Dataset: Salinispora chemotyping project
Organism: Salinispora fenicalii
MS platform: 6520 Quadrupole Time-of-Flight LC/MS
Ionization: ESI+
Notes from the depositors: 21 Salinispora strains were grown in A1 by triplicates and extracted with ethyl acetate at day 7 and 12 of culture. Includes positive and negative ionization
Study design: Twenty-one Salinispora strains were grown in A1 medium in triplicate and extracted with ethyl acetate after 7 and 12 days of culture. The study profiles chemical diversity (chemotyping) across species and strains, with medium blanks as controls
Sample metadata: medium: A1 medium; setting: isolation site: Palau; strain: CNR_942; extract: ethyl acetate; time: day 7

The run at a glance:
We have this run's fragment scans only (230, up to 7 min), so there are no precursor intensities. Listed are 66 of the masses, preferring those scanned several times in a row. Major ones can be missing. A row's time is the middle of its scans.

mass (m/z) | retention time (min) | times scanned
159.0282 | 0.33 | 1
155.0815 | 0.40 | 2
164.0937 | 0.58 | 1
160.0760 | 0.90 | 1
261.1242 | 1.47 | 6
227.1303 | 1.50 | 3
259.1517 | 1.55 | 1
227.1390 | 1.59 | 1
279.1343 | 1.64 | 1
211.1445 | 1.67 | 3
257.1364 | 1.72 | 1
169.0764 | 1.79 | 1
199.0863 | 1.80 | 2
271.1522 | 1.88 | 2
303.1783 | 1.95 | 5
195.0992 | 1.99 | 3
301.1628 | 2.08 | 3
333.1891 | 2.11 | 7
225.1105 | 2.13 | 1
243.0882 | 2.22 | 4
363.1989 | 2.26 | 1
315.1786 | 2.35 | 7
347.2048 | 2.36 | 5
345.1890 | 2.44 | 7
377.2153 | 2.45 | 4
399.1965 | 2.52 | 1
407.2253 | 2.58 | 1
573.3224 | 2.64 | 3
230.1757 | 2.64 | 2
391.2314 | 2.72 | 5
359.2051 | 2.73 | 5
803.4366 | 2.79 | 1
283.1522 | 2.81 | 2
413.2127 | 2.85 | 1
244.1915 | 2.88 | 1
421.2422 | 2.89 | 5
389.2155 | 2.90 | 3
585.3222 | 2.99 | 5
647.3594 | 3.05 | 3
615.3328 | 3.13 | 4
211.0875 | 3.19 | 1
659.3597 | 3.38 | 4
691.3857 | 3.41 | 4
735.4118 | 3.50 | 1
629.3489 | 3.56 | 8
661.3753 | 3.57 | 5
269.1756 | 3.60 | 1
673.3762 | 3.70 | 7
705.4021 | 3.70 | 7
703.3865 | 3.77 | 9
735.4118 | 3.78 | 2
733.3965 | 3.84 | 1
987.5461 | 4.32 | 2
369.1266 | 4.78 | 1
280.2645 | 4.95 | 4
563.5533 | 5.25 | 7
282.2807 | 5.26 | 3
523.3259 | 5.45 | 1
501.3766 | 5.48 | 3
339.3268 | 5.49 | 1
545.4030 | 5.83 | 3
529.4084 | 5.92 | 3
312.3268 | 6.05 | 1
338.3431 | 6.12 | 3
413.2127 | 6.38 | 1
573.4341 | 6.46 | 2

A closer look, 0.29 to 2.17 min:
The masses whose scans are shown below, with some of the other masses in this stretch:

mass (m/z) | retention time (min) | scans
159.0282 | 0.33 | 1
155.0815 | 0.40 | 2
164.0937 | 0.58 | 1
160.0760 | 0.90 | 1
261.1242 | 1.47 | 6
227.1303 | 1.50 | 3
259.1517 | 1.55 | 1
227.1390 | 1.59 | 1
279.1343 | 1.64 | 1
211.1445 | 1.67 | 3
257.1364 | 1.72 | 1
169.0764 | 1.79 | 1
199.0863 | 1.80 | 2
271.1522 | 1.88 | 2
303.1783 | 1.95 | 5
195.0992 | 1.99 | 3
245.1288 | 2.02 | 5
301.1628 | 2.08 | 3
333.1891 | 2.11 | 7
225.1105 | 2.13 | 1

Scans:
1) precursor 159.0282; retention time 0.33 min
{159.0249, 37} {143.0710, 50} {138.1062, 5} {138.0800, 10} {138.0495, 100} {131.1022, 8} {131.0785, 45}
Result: Tentative composition C5H4N4NaO+. Some main peaks are unassigned, so the spectrum may be mixed.

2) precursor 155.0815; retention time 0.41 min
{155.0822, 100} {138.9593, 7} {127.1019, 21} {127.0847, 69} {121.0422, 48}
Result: Tentative composition C7H11N2O2+. This scan alone may not settle the call.

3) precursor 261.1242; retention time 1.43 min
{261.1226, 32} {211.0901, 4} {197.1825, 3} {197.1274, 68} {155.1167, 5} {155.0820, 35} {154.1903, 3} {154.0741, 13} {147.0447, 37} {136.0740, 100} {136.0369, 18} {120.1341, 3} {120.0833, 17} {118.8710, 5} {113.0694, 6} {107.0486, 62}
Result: Composition C14H17N2O3+; not identified further.

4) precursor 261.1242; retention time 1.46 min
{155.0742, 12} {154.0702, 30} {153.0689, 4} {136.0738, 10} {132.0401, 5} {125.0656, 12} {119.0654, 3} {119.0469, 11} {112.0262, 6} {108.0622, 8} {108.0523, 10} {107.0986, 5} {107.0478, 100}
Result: [M+H]+ of C14H16N2O3; probably cyclo(tyrosyl-prolyl), O=C1NC(Cc2ccc(O)cc2)C(=O)N2CCCC12 or a near isomer. Confidence 0.85. Likely class: Carboxylic acids and derivatives. This scan alone may not settle the call.
Peak assignments: m/z 107.0478 C7H7O+

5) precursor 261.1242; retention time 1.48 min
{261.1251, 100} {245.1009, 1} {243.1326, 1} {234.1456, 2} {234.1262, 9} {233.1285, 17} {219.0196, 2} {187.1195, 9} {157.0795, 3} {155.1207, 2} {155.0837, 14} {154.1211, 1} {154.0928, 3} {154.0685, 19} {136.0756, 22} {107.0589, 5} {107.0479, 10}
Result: Tentatively cyclo(tyrosyl-prolyl), O=C1NC(Cc2ccc(O)cc2)C(=O)N2CCCC12 or a related isomer (C14H16N2O3, [M+H]+).

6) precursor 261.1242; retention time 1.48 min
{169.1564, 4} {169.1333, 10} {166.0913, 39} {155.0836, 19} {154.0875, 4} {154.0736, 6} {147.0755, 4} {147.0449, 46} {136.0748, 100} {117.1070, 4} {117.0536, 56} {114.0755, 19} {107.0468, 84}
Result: Tentatively cyclo(tyrosyl-prolyl), O=C1NC(Cc2ccc(O)cc2)C(=O)N2CCCC12 or a related isomer (C14H16N2O3, [M+H]+). Confidence 0.57. Likely class: Carboxylic acids and derivatives.
Structure candidates for C14H16N2O3 [M+H]+, most likely first: cyclo(tyrosyl-prolyl), O=C1NC(Cc2ccc(O)cc2)C(=O)N2CCCC12 33% | not listed 67%
Peak assignments: m/z 147.0755 C5H11N2O3+ | m/z 147.0449 C9H7O2+ | m/z 136.0748 C8H10NO+ | m/z 117.0536 C5H9O3+

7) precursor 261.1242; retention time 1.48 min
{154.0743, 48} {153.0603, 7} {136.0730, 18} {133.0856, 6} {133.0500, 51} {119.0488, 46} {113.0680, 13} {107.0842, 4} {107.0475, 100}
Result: Composition C14H17N2O3+; not identified further. This scan alone may not settle the call. Some main peaks are unassigned, so the spectrum may be mixed.

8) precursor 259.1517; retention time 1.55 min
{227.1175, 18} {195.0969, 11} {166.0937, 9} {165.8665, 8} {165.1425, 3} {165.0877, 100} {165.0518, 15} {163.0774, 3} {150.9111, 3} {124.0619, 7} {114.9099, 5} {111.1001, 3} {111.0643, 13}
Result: Likely formula C9H18N6O3 ([M+H]+, ion C9H19N6O3+). This scan alone may not settle the call. Confidence 0.90.
Structure candidates for C9H18N6O3 [M+H]+, most likely first: COCNc1nc(NCOC)nc(NCOC)n1 41% | COCNc1nc(N)nc(N(COC)COC)n1 22% | not listed 37%
Peak assignments: m/z 165.0877 C6H9N6+ | m/z 165.0518 C7H7N3O2+•

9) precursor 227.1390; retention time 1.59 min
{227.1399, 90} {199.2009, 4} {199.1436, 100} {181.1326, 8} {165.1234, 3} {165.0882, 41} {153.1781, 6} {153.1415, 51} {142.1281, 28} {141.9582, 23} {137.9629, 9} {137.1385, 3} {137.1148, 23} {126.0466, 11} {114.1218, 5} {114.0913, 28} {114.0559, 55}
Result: Tentative composition C11H19N2O3+. Confidence 0.65.
Structure candidates for C11H18N2O3 [M+H]+, most likely first: cyclo(L-Leu-L-4-Hyp), CC(C)CC1NC(=O)C2CC(O)CN2C1=O 13% | CC(C)CC1N=C(O)C2CCC(O)N2C1=O 6% | cyclo(2-Hydroxy-Pro-Leu), CC(C)CC1NC(=O)C2(O)CCCN2C1=O 5% | not listed 76%
Peak assignments: m/z 227.1399 precursor | m/z 199.1436 C10H19N2O2+ (loss of CO) | m/z 181.1326 C10H17N2O+ (loss of CH2O2) | m/z 126.0466 C10H6+• | m/z 114.0913 C6H12NO+ | m/z 114.0559 C5H8NO2+

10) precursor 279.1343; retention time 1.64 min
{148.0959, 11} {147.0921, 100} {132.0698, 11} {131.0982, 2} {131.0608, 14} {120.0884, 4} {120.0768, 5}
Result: [M+H]+ of C14H18N2O4, probably alpha-ribazole, Cc1cc2ncn(C3OC(CO)C(O)C3O)c2cc1C. Confidence 0.81. Likely class: Nucleoside and nucleotide analogues.
Structure candidates for C14H18N2O4 [M+H]+, most likely first: alpha-ribazole, Cc1cc2ncn(C3OC(CO)C(O)C3O)c2cc1C 81% | not listed 19%
Peak assignments: m/z 147.0921 C9H11N2+ from *n1cnc2cc(C)c(C)cc21 | m/z 131.0608 C8H7N2+

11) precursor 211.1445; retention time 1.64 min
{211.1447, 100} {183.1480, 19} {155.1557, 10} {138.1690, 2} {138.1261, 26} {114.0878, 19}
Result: Composition C11H19N2O2+; not identified further. This scan alone may not settle the call.

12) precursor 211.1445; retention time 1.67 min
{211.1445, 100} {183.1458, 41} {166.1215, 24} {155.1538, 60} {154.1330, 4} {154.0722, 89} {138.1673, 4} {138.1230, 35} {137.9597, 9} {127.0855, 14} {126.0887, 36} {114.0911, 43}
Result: Tentatively Cyclo(proline-leucine), CC(C)CC1NC(=O)C2CCCN2C1=O or a related isomer (C11H18N2O2, [M+H]+). Confidence 0.57. Likely class: Carboxylic acids and derivatives.
Structure candidates for C11H18N2O2 [M+H]+, most likely first: Cyclo(proline-leucine), CC(C)CC1NC(=O)C2CCCN2C1=O 41% | CCCCC1NC(=O)C2CCCN2C1=O 3% | not listed 56%
Peak assignments: m/z 211.1445 precursor | m/z 166.1215 C10H16NO+ (loss of CH3NO) | m/z 155.1538 C9H19N2+ (loss of C2O2) | m/z 154.0722 C7H10N2O2+• | m/z 127.0855 C6H11N2O+ (loss of C5H8O) | m/z 114.0911 C6H12NO+ (loss of C5H7NO)

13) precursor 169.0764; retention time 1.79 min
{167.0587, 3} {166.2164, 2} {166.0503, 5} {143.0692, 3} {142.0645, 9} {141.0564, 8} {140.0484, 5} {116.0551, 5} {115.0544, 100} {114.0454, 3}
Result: Tentatively Norharman, c1ccc2c(c1)[nH]c1cnccc12 (C11H8N2, [M+H]+). Confidence 0.58. Likely class: Indoles and derivatives.
Structure candidates for C11H8N2 [M+H]+, most likely first: Norharman, c1ccc2c(c1)[nH]c1cnccc12 58% | 5-Carboline, c1ccc2c(c1)[nH]c1ccncc12 5% | not listed 37%
Peak assignments: m/z 142.0645 C10H8N+ (loss of HCN) | m/z 140.0484 C10H6N+ (loss of CH3N) | m/z 115.0544 C9H7+ (loss of C2H2N2)

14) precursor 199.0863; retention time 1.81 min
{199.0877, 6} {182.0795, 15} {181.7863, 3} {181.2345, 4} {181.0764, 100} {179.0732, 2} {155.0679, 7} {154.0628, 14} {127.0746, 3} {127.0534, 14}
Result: Likely formula C12H10N2O ([M+H]+, ion C12H11N2O+). This scan alone may not settle the call. Confidence 0.82.
Structure candidates for C12H10N2O [M+H]+, most likely first: 4-Nitrosodiphenylamine, O=Nc1ccc(Nc2ccccc2)cc1 30% | not listed 70%
Peak assignments: m/z 199.0877 precursor | m/z 181.0764 C12H9N2+ (loss of H2O) | m/z 127.0534 C10H7+ (loss of C2H4N2O)

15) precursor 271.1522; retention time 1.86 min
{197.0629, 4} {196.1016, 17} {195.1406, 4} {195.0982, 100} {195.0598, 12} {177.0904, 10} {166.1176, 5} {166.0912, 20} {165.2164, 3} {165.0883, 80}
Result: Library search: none. Formula: undetermined.

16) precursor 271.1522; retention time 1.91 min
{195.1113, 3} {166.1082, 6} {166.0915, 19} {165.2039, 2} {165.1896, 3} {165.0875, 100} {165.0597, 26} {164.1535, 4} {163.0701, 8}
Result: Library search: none. Formula: undetermined.

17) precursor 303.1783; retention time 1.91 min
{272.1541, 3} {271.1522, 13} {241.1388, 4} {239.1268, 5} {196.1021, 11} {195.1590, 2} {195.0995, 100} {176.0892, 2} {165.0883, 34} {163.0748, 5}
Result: Tentative composition C11H23N6O4+. Confidence 0.81.
Peak assignments: m/z 271.1522 C10H19N6O3+ (loss of CH4O) | m/z 241.1388 C9H17N6O2+ (loss of C2H6O2) | m/z 195.0995 C9H13N3O2+• | m/z 165.0883 C6H9N6+

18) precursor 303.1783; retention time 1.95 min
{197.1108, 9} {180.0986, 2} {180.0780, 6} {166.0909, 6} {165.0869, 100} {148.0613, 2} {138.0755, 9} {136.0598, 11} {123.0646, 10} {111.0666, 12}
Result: Tentative composition C11H23N6O4+. Confidence 0.66.
Peak assignments: m/z 138.0755 C4H12NO4+ | m/z 136.0598 C4H10NO4+ | m/z 123.0646 C4H11O4+ | m/z 111.0666 C4H7N4+

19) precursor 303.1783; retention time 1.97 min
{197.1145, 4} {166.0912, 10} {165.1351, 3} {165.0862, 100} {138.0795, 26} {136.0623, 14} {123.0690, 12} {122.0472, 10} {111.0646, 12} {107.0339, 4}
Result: Tentative composition C11H23N6O4+. Confidence 0.66.
Peak assignments: m/z 197.1145 C7H13N6O+ | m/z 165.0862 C5H13N2O4+ | m/z 138.0795 C7H10N2O+• | m/z 136.0623 C5H6N5+

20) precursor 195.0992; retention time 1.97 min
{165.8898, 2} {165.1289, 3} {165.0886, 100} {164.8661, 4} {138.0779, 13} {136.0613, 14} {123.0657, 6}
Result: Tentative composition C7H11N6O+. Possibly formed in the source. Confidence 0.63.
Peak assignments: m/z 165.0886 C6H9N6+ (loss of CH2O) | m/z 138.0779 C5H8N5+ (loss of C2H3NO) | m/z 136.0613 C5H6N5+ (loss of C2H5NO) | m/z 123.0657 C5H7N4+ (loss of C2H4N2O)

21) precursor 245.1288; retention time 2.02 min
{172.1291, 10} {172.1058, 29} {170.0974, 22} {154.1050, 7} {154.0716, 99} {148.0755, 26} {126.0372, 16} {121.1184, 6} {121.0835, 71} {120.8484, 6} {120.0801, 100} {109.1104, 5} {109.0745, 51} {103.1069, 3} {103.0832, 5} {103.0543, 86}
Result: Composition C14H17N2O2+; not identified further. This scan alone may not settle the call. Some main peaks are unassigned, so the spectrum may be mixed.

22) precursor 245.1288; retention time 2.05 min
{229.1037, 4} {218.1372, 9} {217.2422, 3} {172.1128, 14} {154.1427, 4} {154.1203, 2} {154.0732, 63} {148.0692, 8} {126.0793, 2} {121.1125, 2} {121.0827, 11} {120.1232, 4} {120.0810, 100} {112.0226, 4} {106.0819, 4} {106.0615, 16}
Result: Likely formula C14H16N2O2 ([M+H]+, ion C14H17N2O2+). This scan alone may not settle the call. Confidence 0.78.
Peak assignments: m/z 172.1128 C12H14N+ (loss of C2H3NO2) | m/z 154.0732 C7H10N2O2+• | m/z 120.0810 C8H10N+

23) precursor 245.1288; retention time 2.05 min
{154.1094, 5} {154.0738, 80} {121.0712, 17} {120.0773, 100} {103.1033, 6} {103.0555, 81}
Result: Composition C14H17N2O2+; not identified further. This scan alone may not settle the call.

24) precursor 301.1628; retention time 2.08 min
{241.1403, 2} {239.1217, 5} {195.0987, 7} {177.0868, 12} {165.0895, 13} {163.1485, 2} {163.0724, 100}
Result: Likely formula C11H20N6O4 ([M+H]+, ion C11H21N6O4+). This scan alone may not settle the call. Confidence 0.88.
Structure candidates, most likely first: COCNc1nc(N(CO)COC)nc(N(CO)COC)n1 as [M+H-H2O]+ 15% | COCNc1nc(NC(C)=O)nc(N(COC)COC)n1 as [M+H]+ 6% | COCN(CO)c1nc(NCO)nc(N(COC)COC)n1 as [M+H-H2O]+ 5% | COCNc1nc(N(C)COC)nc(N(C=O)COC)n1 as [M+H]+ 3% | not listed 71%
Peak assignments: m/z 195.0987 C7H11N6O+ | m/z 177.0868 C6H13N2O4+ | m/z 163.0724 C6H7N6+

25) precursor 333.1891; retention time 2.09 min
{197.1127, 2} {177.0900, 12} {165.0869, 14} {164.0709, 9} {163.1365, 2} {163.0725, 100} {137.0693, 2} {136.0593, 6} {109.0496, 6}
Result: Likely formula C12H24N6O5 ([M+H]+, ion C12H25N6O5+). This scan alone may not settle the call. Confidence 0.91.
Structure candidates for C12H24N6O5 [M+H]+, most likely first: COCN(COC)c1nc(NCO)nc(N(COC)COC)n1 42% | COCNc1nc(N(CO)COC)nc(N(COC)COC)n1 27% | not listed 31%
Peak assignments: m/z 164.0709 C9H10NO2+ | m/z 163.0725 C6H7N6+ | m/z 136.0593 C4H10NO4+

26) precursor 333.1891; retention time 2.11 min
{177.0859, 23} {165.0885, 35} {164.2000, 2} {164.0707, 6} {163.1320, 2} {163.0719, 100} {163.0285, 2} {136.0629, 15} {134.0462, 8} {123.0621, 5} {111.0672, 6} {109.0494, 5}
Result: Likely formula C12H24N6O5 ([M+H]+, ion C12H25N6O5+). This scan alone may not settle the call. Confidence 0.91.
Structure candidates for C12H24N6O5 [M+H]+, most likely first: COCN(COC)c1nc(NCO)nc(N(COC)COC)n1 42% | COCNc1nc(N(CO)COC)nc(N(COC)COC)n1 27% | not listed 31%
Peak assignments: m/z 177.0859 C6H13N2O4+ | m/z 165.0885 C6H9N6+ | m/z 164.0707 C9H10NO2+ | m/z 136.0629 C7H8N2O+• | m/z 134.0462 C5H4N5+ | m/z 111.0672 C4H7N4+ | m/z 109.0494 C3H9O4+

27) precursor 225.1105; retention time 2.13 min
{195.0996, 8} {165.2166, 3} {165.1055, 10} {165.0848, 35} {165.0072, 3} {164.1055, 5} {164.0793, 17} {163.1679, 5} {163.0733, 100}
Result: Tentatively 2-[(2,6-diaminopurin-9-yl)methoxy]ethanol, Nc1nc(N)c2ncn(COCCO)c2n1 (C8H12N6O2, [M+H]+). This scan alone may not settle the call. Confidence 0.60.
Structure candidates for C8H12N6O2 [M+H]+, most likely first: 2-[(2,6-diaminopurin-9-yl)methoxy]ethanol, Nc1nc(N)c2ncn(COCCO)c2n1 60% | not listed 40%
Peak assignments: m/z 195.0996 C7H11N6O+ (loss of CH2O) | m/z 163.0733 C6H7N6+ (loss of C2H6O2)

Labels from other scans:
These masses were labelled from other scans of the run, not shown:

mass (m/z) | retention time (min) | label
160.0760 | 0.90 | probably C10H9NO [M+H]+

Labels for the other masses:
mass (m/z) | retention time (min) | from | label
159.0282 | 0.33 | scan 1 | tentatively C5H4N4NaO+ (the spectrum may be mixed)
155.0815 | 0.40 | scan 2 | tentatively C7H11N2O2+
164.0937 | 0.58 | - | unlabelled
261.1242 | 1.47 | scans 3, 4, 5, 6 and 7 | likely cyclo(tyrosyl-prolyl) or an isomer, C14H16N2O3 [M+H]+
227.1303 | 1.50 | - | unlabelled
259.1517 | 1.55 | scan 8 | probably C9H18N6O3 [M+H]+
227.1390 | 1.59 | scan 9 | tentatively C11H19N2O3+
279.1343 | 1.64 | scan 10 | likely alpha-ribazole, C14H18N2O4 [M+H]+
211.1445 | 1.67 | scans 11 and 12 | tentatively Cyclo(proline-leucine) or an isomer, C11H18N2O2 [M+H]+
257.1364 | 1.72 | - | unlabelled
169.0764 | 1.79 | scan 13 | tentatively Norharman, C11H8N2 [M+H]+
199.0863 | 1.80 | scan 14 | probably C12H10N2O [M+H]+
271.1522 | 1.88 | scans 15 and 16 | unlabelled
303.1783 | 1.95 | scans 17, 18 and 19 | tentatively C11H23N6O4+
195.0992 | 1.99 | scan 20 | tentatively C7H11N6O+
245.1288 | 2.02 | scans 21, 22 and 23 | probably C14H16N2O2 [M+H]+
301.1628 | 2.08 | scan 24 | probably C11H20N6O4 [M+H]+
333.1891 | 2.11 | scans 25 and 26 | probably C12H24N6O5 [M+H]+
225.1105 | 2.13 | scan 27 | tentatively 2-[(2,6-diaminopurin-9-yl)methoxy]ethanol, C8H12N6O2 [M+H]+